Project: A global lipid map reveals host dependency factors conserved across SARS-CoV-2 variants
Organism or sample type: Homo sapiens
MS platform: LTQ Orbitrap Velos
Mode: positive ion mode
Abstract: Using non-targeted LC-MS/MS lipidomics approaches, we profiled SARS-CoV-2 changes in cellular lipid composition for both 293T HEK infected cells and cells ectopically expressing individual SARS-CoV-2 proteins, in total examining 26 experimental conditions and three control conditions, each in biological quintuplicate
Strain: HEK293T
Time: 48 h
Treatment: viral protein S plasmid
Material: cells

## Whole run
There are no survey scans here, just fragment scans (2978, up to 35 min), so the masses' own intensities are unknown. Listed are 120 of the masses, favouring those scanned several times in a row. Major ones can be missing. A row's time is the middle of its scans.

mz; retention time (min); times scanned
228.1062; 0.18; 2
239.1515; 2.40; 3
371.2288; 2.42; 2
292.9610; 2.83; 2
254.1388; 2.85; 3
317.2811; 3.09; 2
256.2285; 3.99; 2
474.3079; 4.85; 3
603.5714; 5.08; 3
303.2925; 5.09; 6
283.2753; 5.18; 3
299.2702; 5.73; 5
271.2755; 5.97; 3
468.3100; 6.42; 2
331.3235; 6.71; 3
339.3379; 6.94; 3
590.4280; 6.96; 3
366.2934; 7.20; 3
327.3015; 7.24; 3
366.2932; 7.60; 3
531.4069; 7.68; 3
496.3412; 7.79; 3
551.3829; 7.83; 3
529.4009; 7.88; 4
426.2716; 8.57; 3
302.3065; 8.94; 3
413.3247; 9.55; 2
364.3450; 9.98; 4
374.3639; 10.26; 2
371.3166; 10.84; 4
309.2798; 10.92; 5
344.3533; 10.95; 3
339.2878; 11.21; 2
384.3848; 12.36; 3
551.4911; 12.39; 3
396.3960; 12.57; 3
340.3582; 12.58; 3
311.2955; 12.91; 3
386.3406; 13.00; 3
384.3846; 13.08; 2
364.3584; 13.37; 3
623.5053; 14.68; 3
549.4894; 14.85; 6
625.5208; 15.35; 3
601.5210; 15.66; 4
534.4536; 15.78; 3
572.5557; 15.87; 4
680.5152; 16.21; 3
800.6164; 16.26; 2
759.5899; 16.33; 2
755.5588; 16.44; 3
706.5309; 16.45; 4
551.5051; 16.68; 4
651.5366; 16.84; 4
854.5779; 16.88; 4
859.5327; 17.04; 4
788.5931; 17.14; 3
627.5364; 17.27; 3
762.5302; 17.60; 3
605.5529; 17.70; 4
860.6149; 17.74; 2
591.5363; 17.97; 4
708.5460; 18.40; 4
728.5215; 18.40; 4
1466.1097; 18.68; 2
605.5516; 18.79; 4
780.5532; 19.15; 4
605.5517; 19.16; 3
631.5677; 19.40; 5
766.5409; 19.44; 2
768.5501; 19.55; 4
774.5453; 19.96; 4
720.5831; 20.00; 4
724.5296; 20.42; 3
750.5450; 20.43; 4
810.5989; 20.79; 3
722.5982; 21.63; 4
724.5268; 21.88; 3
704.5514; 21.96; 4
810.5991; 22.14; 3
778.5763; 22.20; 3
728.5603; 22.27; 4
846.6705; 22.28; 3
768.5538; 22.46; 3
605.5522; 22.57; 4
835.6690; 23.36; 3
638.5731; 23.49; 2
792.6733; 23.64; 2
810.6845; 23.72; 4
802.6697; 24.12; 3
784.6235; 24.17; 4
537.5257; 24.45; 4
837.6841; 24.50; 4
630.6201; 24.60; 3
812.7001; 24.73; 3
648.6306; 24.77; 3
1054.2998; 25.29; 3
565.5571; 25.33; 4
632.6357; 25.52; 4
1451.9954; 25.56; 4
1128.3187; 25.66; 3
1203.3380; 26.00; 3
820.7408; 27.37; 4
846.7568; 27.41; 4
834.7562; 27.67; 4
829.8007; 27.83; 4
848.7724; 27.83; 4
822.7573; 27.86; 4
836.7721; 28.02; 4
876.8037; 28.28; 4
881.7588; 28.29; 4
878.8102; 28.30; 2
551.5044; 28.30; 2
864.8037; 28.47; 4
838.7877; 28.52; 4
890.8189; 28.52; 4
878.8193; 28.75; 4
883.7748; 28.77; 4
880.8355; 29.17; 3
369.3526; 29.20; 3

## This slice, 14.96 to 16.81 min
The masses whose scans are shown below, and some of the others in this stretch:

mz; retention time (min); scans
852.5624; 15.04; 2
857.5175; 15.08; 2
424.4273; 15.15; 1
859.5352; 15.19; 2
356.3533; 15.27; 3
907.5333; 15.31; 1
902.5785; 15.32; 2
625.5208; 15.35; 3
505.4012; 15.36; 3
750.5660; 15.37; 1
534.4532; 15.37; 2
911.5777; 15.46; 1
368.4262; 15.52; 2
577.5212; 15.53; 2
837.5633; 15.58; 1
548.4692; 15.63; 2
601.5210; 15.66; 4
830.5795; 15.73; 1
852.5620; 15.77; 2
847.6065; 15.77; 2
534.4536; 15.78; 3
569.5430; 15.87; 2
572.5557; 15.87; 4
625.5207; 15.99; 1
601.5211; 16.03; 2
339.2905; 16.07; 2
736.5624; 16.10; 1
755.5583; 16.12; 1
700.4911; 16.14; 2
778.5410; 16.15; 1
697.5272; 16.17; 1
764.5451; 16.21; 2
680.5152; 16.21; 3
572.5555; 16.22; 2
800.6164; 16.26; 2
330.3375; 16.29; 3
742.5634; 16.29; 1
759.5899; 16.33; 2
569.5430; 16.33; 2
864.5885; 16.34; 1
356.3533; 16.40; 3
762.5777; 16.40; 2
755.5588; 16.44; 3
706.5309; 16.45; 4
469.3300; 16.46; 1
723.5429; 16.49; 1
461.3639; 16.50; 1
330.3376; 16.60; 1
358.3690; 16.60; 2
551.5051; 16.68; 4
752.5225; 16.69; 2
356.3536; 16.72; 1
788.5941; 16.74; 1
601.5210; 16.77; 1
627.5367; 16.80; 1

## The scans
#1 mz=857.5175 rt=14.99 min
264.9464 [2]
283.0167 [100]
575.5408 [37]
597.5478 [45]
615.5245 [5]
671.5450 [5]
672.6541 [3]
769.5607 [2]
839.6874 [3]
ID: Likely formula C43H79O13P ([M+Na]+, ion C43H79NaO13P+). Estimated probability 0.80.
Fragment ions: 597.5478: C37H73O5+

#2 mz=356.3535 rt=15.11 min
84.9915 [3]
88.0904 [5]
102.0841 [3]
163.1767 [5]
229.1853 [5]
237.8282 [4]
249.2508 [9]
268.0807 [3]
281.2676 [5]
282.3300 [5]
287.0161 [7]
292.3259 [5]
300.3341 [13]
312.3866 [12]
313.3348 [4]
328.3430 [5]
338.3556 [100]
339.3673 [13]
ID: The ion is C22H46NO2+. Much of the strong signal is not assigned to this ion.

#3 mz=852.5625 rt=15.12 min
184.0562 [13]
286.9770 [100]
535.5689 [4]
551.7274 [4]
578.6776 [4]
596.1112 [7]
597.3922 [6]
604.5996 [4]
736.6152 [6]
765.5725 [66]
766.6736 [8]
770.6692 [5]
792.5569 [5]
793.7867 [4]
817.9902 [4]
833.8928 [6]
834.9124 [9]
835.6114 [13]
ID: Elutes with scan 1, and together they fit one molecule, C43H79O13P, as [M+Na]+ there and [M+NH4]+ here. The ion is then C43H83NO13P+.

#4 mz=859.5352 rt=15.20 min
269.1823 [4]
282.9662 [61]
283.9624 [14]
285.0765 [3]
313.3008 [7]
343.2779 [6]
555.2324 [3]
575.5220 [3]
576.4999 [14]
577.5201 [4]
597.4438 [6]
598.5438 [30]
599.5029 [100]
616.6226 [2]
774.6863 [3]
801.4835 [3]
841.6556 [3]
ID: Likely formula C45H79O13P ([M+H]+, ion C45H80O13P+). Estimated probability 0.75.
Fragment ions: 577.5201: C37H69O4+ | 599.5029: C39H67O4+

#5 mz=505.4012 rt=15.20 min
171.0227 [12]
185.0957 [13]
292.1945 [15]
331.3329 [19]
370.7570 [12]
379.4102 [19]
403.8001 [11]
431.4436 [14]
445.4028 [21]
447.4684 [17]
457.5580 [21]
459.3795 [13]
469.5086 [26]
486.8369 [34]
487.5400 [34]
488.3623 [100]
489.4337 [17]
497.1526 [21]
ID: Best ion formula, uncertain: C30H53N2O4+. This scan alone may not settle the call. Much of the strong signal is not assigned to this ion.

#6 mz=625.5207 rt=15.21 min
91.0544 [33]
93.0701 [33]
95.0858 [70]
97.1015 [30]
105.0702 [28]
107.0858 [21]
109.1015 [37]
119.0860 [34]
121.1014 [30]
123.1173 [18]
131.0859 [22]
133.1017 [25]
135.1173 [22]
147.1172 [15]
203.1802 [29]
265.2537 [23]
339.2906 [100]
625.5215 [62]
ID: Likely formula C41H70O5 ([M+H-H2O]+, ion C41H69O4+). Estimated probability 0.98.
Fragment ions: 91.0544: C7H7+ | 93.0701: C7H9+ | 95.0858: C7H11+ | 97.1015: C7H13+ | 105.0702: C8H9+ | 107.0858: C8H11+ | 109.1015: C8H13+ | 119.0860: C9H11+ | 121.1014: C9H13+ | 123.1173: C9H15+ | 131.0859: C10H11+ | 133.1017: C10H13+ | 135.1173: C10H15+ | 147.1172: C11H15+ | 203.1802: C15H23+ | 265.2537: C18H33O+ | 339.2906: C21H39O3+ | 625.5215: C41H69O4+ precursor

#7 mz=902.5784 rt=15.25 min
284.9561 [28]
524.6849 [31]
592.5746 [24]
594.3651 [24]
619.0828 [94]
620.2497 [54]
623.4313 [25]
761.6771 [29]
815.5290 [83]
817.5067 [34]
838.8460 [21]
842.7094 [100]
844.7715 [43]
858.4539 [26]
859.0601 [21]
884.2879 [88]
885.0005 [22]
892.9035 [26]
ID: Best ion formula, uncertain: C47H85NO13P+. Much of the strong signal is not assigned to this ion.

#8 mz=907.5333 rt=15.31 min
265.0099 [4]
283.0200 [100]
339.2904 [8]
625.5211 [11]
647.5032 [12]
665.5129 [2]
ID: Likely formula C47H81O13P ([M+Na]+, ion C47H81NaO13P+). Estimated probability 0.98.
Fragment ions: 265.0099: C6H11NaO8P+ | 283.0200: C6H13NaO9P+ | 339.2904: C21H39O3+

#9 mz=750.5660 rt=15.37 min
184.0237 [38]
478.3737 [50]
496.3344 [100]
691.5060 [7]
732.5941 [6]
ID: Best ion formula, uncertain: C40H81NO9P+. This scan alone may not settle the call. Much of the strong signal is not assigned to this ion.

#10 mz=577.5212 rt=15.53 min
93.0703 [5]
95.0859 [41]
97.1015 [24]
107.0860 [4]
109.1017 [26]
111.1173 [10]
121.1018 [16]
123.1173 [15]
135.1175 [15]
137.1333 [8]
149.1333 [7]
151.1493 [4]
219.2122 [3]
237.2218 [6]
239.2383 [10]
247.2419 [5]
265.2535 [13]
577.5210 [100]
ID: The ion is C37H69O4+. Estimated probability 1.00.
Fragment ions: 93.0703: C7H9+ | 95.0859: C7H11+ | 97.1015: C7H13+ | 107.0860: C8H11+ | 109.1017: C8H13+ | 111.1173: C8H15+ | 121.1018: C9H13+ | 123.1173: C9H15+ | 135.1175: C10H15+ | 137.1333: C10H17+ | 149.1333: C11H17+ | 151.1493: C11H19+ | 219.2122: C16H27+ | 237.2218: C16H29O+ | 239.2383: C16H31O+ | 247.2419: C18H31+ | 265.2535: C18H33O+ | 577.5210: C37H69O4+ precursor

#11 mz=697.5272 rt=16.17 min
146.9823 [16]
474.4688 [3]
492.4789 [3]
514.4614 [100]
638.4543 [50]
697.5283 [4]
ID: [M+Na]+ of SM 32:1;O2, C37H75N2O6P. Estimated probability 0.97.
Fragment ions: 146.9823: C2H5NaO4P+ | 638.4543: C34H66NNaO6P+ loss of C3H9N | 697.5283: C37H75N2NaO6P+ precursor

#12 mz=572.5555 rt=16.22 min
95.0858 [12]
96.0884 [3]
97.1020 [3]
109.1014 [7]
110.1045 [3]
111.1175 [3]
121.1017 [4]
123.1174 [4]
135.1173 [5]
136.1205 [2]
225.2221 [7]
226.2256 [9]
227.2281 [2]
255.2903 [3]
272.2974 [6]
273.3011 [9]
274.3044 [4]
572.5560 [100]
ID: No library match. No confident formula. By mass alone: 135.1173 C10H15+, 123.1174 C9H15+, 121.1017 C9H13+, 111.1175 C8H15+, 109.1014 C8H13+, 97.1020 C7H13+, 95.0858 C7H11+.

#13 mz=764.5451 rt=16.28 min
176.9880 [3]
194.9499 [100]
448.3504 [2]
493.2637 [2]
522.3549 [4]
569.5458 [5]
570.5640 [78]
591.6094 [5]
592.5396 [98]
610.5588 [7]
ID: Best ion formula, uncertain: C40H79NO10P+. This scan alone may not settle the call.

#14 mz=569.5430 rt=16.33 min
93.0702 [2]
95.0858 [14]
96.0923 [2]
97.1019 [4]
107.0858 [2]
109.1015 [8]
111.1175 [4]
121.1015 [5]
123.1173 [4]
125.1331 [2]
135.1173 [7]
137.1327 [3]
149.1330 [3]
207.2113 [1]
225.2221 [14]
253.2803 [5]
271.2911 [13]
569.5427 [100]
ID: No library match. No confident formula. By mass alone: 149.1330 C11H17+, 137.1327 C10H17+, 135.1173 C10H15+, 125.1331 C9H17+, 123.1173 C9H15+, 121.1015 C9H13+, 111.1175 C8H15+, 109.1015 C8H13+, 107.0858 C8H11+, 97.1019 C7H13+, 95.0858 C7H11+, 93.0702 C7H9+.

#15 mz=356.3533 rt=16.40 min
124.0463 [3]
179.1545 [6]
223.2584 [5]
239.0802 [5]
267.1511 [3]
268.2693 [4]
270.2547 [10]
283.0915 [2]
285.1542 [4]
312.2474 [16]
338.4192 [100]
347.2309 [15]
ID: The ion is C22H46NO2+. Much of the strong signal is not assigned to this ion.

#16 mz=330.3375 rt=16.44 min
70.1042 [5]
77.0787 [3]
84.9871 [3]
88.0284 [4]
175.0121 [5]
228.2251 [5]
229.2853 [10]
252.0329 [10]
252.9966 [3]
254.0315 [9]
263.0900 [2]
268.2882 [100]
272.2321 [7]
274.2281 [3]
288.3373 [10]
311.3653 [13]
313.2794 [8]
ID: Best ion formula, uncertain: C20H44NO2+. Much of the strong signal is not assigned to this ion.

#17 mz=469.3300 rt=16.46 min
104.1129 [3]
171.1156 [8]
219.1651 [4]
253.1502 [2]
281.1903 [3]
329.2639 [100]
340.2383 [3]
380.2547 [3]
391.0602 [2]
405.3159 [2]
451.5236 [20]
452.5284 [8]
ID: Best ion formula, uncertain: C28H46NaO4+. This scan alone may not settle the call.

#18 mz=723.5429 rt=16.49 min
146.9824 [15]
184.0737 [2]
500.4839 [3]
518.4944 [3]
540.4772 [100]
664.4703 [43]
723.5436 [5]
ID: [M+Na]+ of SM 34:2;O2, C39H77N2O6P. Estimated probability 0.98.
Fragment ions: 146.9824: C2H5NaO4P+ | 664.4703: C36H68NNaO6P+ loss of C3H9N | 723.5436: C39H77N2NaO6P+ precursor

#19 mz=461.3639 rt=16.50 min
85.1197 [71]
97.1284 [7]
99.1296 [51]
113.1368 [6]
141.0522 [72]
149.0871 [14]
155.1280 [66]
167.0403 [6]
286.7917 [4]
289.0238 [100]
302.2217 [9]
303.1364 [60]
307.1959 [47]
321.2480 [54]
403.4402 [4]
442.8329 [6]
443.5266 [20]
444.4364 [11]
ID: The ion is C29H49O4+. This scan alone may not settle the call. Much of the strong signal is not assigned to this ion.

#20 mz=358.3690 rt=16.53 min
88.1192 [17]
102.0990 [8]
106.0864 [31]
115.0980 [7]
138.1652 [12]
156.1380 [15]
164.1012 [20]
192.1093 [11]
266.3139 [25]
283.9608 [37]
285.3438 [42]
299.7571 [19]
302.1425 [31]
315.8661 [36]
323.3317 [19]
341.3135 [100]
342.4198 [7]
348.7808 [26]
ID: Best ion formula, uncertain: C22H48NO2+.

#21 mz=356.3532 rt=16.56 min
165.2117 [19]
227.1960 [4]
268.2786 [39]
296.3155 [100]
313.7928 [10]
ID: The ion is C22H46NO2+. Much of the strong signal is not assigned to this ion.

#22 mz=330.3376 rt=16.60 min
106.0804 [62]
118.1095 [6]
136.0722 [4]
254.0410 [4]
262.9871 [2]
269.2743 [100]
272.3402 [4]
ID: Best ion formula, uncertain: C20H44NO2+. Much of the strong signal is not assigned to this ion.

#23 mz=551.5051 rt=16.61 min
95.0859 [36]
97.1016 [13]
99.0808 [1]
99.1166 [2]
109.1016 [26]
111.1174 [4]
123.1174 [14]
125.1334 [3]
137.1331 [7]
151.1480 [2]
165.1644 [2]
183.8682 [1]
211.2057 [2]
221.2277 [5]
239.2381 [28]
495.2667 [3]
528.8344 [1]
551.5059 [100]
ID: The ion is C35H67O4+. Estimated probability 1.00.
Fragment ions: 95.0859: C7H11+ | 97.1016: C7H13+ | 99.1166: C7H15+ | 109.1016: C8H13+ | 111.1174: C8H15+ | 123.1174: C9H15+ | 125.1334: C9H17+ | 137.1331: C10H17+ | 151.1480: C11H19+ | 165.1644: C12H21+ | 211.2057: C14H27O+ | 221.2277: C16H29+ | 239.2381: C16H31O+ | 551.5059: C35H67O4+ precursor

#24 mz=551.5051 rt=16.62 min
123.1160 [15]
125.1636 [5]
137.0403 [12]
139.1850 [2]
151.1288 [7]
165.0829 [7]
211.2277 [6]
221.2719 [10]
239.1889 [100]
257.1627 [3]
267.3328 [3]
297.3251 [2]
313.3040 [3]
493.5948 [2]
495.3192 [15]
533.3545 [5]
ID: The ion is C35H67O4+. This scan alone may not settle the call.

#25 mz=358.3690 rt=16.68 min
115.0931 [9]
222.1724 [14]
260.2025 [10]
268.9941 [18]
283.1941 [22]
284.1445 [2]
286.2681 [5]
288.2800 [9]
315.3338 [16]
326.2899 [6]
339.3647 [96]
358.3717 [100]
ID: The ion is C22H48NO2+. This scan alone may not settle the call.

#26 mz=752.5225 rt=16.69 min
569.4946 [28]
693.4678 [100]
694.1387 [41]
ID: Best ion formula, uncertain: C40H76NNaO8P+. This scan alone may not settle the call.

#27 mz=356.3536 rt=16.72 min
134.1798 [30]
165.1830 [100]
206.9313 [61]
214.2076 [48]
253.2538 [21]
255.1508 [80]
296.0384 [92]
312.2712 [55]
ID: Best ion formula, uncertain: C22H46NO2+.

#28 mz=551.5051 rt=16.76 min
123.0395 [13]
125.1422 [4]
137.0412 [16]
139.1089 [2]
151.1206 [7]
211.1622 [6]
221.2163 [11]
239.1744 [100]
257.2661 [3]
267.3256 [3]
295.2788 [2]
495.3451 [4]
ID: Best ion formula, uncertain: C35H67O4+. This scan alone may not settle the call. Much of the strong signal is not assigned to this ion.

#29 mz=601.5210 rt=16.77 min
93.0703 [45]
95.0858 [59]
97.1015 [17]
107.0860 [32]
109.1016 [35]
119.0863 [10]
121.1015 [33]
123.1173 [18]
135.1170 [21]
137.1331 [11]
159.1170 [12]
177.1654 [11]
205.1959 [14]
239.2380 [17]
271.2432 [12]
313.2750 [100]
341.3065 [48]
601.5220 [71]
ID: Best ion formula, uncertain: C39H69O4+. Estimated probability 0.83.
Fragment ions: 93.0703: C7H9+ | 95.0858: C7H11+ | 97.1015: C7H13+ | 107.0860: C8H11+ | 109.1016: C8H13+ | 119.0863: C9H11+ | 121.1015: C9H13+ | 123.1173: C9H15+ | 135.1170: C10H15+ | 137.1331: C10H17+ | 159.1170: C12H15+ | 205.1959: C15H25+ | 239.2380: C16H31O+ | 271.2432: C20H31+ | 313.2750: C19H37O3+ | 341.3065: C21H41O3+ | 601.5220: C39H69O4+ precursor

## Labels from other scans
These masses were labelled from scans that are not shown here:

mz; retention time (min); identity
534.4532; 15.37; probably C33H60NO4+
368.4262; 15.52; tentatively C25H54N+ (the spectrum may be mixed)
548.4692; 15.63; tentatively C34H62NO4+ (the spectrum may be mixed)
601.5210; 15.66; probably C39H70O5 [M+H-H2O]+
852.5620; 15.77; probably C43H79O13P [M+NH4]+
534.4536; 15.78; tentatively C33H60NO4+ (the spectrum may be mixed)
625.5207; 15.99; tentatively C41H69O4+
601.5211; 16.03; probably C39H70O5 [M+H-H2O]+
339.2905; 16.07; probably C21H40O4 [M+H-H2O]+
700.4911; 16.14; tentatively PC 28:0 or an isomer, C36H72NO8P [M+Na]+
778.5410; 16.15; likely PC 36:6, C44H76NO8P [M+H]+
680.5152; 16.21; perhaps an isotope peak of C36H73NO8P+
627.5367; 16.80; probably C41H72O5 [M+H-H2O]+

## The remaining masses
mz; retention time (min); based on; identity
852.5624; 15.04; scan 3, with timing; probably [M+NH4]+ of the molecule that gives 857.5175 (C43H79O13P)
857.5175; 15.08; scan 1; probably C43H79O13P [M+Na]+
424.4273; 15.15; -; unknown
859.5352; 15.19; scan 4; probably C45H79O13P [M+H]+
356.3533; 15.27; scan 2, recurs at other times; probably C22H46NO2+ (the spectrum may be mixed) (perhaps background, or a peak's tail)
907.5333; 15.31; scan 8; probably C47H81O13P [M+Na]+
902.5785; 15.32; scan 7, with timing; probably [M+NH4]+ of the molecule that gives 907.5333 (C47H81O13P)
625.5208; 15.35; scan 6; probably C41H70O5 [M+H-H2O]+
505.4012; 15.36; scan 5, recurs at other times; tentatively C30H53N2O4+ (the spectrum may be mixed) (perhaps background, or a peak's tail)
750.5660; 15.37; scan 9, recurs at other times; tentatively C40H81NO9P+ (the spectrum may be mixed) (perhaps background, or a peak's tail)
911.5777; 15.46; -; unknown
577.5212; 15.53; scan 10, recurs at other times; C37H69O4+ (perhaps background, or a peak's tail)
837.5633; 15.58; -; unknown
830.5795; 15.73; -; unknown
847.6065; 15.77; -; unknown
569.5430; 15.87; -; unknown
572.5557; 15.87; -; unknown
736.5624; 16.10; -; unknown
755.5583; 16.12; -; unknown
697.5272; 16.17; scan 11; SM 32:1;O2, C37H75N2O6P [M+Na]+
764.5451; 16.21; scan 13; tentatively C40H79NO10P+
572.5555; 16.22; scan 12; unknown
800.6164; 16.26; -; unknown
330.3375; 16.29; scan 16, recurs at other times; tentatively C20H44NO2+ (the spectrum may be mixed) (perhaps background, or a peak's tail)
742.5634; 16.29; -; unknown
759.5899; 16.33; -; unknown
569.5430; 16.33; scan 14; unknown
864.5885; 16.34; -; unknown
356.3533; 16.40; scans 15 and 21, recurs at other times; probably C22H46NO2+ (the spectrum may be mixed) (perhaps background, or a peak's tail)
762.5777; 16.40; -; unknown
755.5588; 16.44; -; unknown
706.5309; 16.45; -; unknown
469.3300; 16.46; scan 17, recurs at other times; tentatively C28H46NaO4+ (perhaps background, or a peak's tail)
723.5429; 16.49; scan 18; SM 34:2;O2, C39H77N2O6P [M+Na]+
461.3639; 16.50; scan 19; probably C29H49O4+ (the spectrum may be mixed)
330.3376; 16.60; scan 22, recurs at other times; tentatively C20H44NO2+ (the spectrum may be mixed) (perhaps background, or a peak's tail)
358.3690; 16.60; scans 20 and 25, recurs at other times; tentatively C22H48NO2+ (perhaps background, or a peak's tail)
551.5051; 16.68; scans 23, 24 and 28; C35H67O4+
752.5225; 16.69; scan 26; tentatively C40H76NNaO8P+
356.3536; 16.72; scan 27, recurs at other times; tentatively C22H46NO2+ (perhaps background, or a peak's tail)
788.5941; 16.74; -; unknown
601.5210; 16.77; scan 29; tentatively C39H69O4+

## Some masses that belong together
- At 15.08 min, 2 masses probably come from one molecule, C43H79O13P: 857.5175 [M+Na]+ and 852.5624 [M+NH4]+.
- At 15.31 min, 2 masses probably come from one molecule, C47H81O13P: 907.5333 [M+Na]+ and 902.5785 [M+NH4]+.